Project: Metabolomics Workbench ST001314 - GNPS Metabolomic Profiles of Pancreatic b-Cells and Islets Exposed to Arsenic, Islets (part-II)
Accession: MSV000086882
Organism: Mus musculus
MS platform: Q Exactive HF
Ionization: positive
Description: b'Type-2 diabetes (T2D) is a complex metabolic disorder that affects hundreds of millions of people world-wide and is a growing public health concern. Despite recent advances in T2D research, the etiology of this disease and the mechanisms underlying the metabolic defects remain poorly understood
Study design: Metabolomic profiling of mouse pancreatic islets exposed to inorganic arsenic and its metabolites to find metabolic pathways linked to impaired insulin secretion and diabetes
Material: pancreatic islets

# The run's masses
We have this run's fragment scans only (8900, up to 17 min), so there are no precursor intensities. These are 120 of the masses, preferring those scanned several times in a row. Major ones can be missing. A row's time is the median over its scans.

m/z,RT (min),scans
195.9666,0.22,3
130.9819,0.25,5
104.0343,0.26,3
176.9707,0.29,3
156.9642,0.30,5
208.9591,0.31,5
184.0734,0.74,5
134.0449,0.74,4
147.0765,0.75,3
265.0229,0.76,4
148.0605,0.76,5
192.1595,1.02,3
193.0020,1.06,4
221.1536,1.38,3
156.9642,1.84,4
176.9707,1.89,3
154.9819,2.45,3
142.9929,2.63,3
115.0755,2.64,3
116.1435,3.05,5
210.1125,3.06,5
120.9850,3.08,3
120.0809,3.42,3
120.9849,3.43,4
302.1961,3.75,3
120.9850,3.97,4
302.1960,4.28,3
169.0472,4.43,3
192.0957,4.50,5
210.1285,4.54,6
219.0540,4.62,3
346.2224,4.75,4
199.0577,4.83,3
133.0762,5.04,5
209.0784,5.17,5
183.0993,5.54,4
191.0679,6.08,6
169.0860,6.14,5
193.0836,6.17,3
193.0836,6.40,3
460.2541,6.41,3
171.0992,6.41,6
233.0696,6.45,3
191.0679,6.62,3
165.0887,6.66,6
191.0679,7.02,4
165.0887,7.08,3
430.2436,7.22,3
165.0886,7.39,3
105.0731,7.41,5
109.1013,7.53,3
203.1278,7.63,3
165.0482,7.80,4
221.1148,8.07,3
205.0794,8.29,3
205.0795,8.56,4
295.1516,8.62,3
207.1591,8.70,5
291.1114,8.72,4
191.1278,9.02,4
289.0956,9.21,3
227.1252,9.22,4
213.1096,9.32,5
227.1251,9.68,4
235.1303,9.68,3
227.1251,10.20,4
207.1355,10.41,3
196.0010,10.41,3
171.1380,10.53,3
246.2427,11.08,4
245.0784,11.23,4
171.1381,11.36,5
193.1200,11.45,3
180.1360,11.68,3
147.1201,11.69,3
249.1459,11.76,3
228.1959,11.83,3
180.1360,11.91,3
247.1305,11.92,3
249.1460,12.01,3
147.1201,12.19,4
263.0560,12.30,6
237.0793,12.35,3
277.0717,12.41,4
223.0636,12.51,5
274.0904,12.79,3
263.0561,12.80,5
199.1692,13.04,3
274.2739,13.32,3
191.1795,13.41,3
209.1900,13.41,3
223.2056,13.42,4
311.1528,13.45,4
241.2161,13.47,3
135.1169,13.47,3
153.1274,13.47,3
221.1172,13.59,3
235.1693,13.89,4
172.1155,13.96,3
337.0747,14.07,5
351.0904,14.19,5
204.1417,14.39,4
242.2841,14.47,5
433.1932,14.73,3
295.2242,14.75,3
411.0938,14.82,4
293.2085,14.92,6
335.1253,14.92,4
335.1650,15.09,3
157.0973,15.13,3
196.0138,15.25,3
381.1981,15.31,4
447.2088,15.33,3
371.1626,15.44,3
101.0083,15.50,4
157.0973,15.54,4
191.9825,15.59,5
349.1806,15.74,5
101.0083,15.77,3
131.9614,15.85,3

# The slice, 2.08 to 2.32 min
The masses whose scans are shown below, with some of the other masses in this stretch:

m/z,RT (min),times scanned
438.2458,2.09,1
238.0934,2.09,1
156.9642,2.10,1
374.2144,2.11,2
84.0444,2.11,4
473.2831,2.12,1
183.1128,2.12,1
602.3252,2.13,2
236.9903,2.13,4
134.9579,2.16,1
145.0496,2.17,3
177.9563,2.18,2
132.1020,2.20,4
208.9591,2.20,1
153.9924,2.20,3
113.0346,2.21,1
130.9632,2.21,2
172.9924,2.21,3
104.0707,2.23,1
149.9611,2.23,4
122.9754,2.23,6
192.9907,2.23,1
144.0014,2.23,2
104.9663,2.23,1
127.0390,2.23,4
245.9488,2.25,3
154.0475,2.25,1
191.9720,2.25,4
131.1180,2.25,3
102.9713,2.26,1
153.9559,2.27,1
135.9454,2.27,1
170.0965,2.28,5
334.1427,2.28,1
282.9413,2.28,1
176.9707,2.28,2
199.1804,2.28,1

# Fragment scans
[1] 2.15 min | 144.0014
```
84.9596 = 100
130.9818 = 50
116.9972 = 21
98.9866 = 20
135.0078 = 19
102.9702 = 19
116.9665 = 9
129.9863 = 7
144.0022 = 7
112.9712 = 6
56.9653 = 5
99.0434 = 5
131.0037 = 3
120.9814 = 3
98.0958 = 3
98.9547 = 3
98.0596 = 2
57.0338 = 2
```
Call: Likely inorganic or metal-containing ion. Confidence 0.80.

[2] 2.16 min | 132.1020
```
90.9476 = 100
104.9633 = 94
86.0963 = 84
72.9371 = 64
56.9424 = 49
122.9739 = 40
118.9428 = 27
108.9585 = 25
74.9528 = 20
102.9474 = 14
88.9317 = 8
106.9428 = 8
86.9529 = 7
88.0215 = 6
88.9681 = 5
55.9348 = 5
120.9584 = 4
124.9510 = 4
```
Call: Composition C6H14NO2+; not identified further. Some main peaks are unassigned, so the spectrum may be mixed.

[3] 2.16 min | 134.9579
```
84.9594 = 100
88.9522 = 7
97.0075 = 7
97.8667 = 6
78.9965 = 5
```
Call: Likely inorganic or metal-containing ion. Confidence 0.80.

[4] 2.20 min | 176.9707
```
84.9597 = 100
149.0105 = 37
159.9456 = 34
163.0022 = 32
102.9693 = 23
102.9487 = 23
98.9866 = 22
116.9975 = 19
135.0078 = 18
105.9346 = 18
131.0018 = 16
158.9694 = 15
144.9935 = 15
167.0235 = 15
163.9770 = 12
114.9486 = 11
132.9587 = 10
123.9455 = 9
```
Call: Likely inorganic or metal-containing ion. Confidence 0.80.

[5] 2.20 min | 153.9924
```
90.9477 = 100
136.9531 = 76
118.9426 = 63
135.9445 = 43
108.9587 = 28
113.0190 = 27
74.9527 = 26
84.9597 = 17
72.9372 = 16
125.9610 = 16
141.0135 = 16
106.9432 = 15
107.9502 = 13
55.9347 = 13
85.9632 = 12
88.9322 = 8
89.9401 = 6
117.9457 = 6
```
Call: Likely inorganic or metal-containing ion. Confidence 0.80.

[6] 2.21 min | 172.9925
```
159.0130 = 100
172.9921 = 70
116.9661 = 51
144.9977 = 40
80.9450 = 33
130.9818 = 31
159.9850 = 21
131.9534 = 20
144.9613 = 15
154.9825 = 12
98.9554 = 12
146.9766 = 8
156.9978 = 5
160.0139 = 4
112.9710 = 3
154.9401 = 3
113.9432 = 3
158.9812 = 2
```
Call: Likely inorganic or metal-containing ion. Confidence 0.80.

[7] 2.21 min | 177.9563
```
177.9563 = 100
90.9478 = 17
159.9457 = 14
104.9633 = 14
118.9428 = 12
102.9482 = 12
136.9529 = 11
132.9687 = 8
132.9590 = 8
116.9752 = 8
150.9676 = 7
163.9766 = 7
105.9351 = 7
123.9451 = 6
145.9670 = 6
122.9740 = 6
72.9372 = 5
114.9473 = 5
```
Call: Likely inorganic or metal-containing ion. Confidence 0.80.

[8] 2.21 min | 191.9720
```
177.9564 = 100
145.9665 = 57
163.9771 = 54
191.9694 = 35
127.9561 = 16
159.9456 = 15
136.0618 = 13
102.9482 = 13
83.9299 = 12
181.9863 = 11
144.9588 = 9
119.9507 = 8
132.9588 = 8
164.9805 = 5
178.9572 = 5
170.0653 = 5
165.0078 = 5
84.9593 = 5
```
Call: Likely inorganic or metal-containing ion. Confidence 0.80.

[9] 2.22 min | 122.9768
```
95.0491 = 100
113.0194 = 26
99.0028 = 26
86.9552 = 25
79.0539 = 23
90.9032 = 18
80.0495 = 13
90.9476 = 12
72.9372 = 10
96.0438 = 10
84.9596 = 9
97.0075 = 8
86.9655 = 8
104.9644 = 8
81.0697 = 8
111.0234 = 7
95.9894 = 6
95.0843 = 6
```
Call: Neutral losses: 2 H2O to 86.9552. No confident formula. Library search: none.

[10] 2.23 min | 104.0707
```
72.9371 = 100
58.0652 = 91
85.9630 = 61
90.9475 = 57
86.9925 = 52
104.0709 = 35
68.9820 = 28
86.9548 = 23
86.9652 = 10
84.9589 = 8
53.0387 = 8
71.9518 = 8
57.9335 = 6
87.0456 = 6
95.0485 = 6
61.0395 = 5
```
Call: C4H10NO2+; most likely C4H9NO2 as [M+H]+. No structure assigned. Some main peaks are unassigned, so the spectrum may be mixed.

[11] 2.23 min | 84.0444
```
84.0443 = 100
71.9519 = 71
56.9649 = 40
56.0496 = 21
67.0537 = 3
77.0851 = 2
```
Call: Tentative composition C4H6NO+. The call may need more than this one scan.

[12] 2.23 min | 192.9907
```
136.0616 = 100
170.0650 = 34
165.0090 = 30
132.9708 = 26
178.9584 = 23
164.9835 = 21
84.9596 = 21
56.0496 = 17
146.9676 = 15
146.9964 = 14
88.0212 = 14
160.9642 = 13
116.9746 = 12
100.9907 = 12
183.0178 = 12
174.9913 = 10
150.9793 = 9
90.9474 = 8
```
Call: Likely inorganic or metal-containing ion. A better scan would help confirm this. Confidence 0.78.

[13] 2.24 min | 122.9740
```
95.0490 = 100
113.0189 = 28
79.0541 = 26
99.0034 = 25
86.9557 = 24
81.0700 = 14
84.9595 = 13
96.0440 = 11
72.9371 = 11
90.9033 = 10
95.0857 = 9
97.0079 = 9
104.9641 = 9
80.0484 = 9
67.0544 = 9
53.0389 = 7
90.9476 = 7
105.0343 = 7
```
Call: No confident formula. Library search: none.

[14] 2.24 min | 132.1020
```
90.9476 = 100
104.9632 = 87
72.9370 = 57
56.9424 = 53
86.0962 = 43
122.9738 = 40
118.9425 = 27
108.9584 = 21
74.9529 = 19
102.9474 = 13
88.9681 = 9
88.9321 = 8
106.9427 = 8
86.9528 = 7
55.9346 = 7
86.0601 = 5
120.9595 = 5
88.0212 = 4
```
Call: Likely inorganic or metal-containing ion. Confidence 0.80.

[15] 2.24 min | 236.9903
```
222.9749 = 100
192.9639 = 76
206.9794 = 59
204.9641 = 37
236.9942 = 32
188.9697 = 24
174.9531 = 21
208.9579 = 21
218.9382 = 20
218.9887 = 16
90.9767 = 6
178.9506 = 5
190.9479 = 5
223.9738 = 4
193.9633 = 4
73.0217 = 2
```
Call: Likely inorganic or metal-containing ion. Confidence 0.80.

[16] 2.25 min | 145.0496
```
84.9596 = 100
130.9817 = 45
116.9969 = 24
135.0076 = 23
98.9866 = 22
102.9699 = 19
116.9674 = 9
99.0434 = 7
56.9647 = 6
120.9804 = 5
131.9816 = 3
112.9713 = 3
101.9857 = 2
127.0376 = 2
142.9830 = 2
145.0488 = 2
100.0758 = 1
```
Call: Tentative composition C6H9O4+. Some main peaks are unassigned, so the spectrum may be mixed.

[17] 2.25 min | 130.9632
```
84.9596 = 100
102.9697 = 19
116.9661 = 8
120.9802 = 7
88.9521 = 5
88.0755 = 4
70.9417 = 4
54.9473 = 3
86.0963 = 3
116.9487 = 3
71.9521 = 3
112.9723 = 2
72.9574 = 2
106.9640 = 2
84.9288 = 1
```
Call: Likely inorganic or metal-containing ion. Confidence 0.80.

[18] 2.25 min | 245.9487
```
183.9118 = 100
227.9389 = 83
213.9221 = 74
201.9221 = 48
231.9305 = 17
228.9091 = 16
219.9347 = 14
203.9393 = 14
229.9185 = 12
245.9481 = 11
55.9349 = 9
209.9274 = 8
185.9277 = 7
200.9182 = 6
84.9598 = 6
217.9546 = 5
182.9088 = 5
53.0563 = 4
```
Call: Likely inorganic or metal-containing ion. Confidence 0.80.

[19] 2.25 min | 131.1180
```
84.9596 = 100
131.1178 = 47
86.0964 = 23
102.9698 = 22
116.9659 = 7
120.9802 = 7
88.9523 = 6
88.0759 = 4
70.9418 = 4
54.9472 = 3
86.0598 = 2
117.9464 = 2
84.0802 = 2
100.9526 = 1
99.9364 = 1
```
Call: Likely inorganic or metal-containing ion. Confidence 0.80.

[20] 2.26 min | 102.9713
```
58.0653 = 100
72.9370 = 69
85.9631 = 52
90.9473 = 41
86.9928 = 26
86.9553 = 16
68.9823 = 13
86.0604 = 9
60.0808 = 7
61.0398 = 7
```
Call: Likely inorganic or metal-containing ion. Confidence 0.80.

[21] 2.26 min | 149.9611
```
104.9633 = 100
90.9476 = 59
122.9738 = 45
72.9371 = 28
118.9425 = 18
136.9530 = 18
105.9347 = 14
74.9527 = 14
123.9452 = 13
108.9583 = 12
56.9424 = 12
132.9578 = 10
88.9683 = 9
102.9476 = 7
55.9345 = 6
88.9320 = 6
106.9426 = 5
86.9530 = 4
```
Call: Likely inorganic or metal-containing ion. Confidence 0.80.

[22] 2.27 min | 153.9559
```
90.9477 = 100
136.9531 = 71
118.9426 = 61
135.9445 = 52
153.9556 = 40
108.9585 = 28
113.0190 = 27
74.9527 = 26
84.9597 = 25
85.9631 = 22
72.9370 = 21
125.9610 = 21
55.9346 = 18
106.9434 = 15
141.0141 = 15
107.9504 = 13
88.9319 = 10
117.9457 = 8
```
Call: Likely inorganic or metal-containing ion. Confidence 0.80.

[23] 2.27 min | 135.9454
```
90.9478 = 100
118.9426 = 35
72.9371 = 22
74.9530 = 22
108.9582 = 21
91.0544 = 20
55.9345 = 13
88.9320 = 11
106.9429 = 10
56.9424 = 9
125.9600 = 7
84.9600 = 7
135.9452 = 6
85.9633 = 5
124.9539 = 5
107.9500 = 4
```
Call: Likely inorganic or metal-containing ion. Confidence 0.80.

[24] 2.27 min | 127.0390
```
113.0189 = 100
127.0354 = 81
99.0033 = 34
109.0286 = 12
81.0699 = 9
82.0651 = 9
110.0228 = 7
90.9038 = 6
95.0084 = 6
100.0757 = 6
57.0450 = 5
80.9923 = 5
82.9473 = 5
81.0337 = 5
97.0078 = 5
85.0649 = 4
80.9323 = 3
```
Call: Neutral losses: H2O to 109.0286. No confident formula. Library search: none.

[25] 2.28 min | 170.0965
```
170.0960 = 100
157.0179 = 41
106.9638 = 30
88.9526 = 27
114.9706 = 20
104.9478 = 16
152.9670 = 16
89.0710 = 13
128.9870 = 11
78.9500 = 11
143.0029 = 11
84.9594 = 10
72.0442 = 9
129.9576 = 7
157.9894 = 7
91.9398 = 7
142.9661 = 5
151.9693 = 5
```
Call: Tentative composition C12H12N+. Some main peaks are unassigned, so the spectrum may be mixed.

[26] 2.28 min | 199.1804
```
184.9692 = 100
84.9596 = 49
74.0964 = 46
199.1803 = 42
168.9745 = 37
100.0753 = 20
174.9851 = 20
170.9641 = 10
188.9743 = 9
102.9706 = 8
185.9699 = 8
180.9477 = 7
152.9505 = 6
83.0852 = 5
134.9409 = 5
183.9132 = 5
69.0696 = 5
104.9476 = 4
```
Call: C11H23N2O+; most likely C11H22N2O as [M+H]+. No structure assigned. Some main peaks are unassigned, so the spectrum may be mixed.

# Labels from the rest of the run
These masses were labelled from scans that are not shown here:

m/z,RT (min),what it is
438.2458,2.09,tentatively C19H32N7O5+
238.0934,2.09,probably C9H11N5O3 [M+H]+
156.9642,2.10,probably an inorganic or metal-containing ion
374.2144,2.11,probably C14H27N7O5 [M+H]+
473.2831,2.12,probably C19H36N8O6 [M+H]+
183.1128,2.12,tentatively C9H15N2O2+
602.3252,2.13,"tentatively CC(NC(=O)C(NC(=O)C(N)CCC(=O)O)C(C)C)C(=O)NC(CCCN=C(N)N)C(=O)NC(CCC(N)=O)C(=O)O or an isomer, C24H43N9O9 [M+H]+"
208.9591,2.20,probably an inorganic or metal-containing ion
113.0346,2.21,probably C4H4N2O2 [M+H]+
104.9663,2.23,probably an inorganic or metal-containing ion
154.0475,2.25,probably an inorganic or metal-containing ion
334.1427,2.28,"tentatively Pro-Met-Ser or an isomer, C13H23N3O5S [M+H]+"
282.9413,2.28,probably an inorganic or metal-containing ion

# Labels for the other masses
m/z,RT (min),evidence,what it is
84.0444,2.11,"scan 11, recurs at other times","tentatively C4H6NO+ (perhaps background, or a peak's tail)"
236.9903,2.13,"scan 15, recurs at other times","probably an inorganic or metal-containing ion (perhaps background, or a peak's tail)"
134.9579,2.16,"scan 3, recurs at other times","probably an inorganic or metal-containing ion (perhaps background, or a peak's tail)"
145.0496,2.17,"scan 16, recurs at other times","tentatively C6H9O4+ (the spectrum may be mixed) (perhaps background, or a peak's tail)"
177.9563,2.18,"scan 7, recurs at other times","probably an inorganic or metal-containing ion (perhaps background, or a peak's tail)"
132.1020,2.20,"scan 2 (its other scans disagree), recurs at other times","probably C6H14NO2+ (the spectrum may be mixed) (perhaps background, or a peak's tail)"
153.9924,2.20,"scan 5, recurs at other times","probably an inorganic or metal-containing ion (perhaps background, or a peak's tail)"
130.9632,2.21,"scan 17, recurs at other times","probably an inorganic or metal-containing ion (perhaps background, or a peak's tail)"
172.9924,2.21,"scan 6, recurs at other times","probably an inorganic or metal-containing ion (perhaps background, or a peak's tail)"
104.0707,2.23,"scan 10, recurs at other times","probably C4H9NO2 [M+H]+ (the spectrum may be mixed) (perhaps background, or a peak's tail)"
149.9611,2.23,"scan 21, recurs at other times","probably an inorganic or metal-containing ion (perhaps background, or a peak's tail)"
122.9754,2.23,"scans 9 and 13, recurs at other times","no label (perhaps background, or a peak's tail)"
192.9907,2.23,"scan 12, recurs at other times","probably an inorganic or metal-containing ion (perhaps background, or a peak's tail)"
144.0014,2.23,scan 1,probably an inorganic or metal-containing ion
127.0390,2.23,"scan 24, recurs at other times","no label (perhaps background, or a peak's tail)"
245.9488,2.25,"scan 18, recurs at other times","probably an inorganic or metal-containing ion (perhaps background, or a peak's tail)"
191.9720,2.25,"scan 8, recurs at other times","probably an inorganic or metal-containing ion (perhaps background, or a peak's tail)"
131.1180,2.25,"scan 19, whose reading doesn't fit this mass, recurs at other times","no label (perhaps background, or a peak's tail)"
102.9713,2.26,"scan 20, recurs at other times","probably an inorganic or metal-containing ion (perhaps background, or a peak's tail)"
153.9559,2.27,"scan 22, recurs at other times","probably an inorganic or metal-containing ion (perhaps background, or a peak's tail)"
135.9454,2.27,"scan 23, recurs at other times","probably an inorganic or metal-containing ion (perhaps background, or a peak's tail)"
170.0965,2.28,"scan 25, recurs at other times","tentatively C12H12N+ (the spectrum may be mixed) (perhaps background, or a peak's tail)"
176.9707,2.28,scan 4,probably an inorganic or metal-containing ion
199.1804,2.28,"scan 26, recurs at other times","probably C11H22N2O [M+H]+ (the spectrum may be mixed) (perhaps background, or a peak's tail)"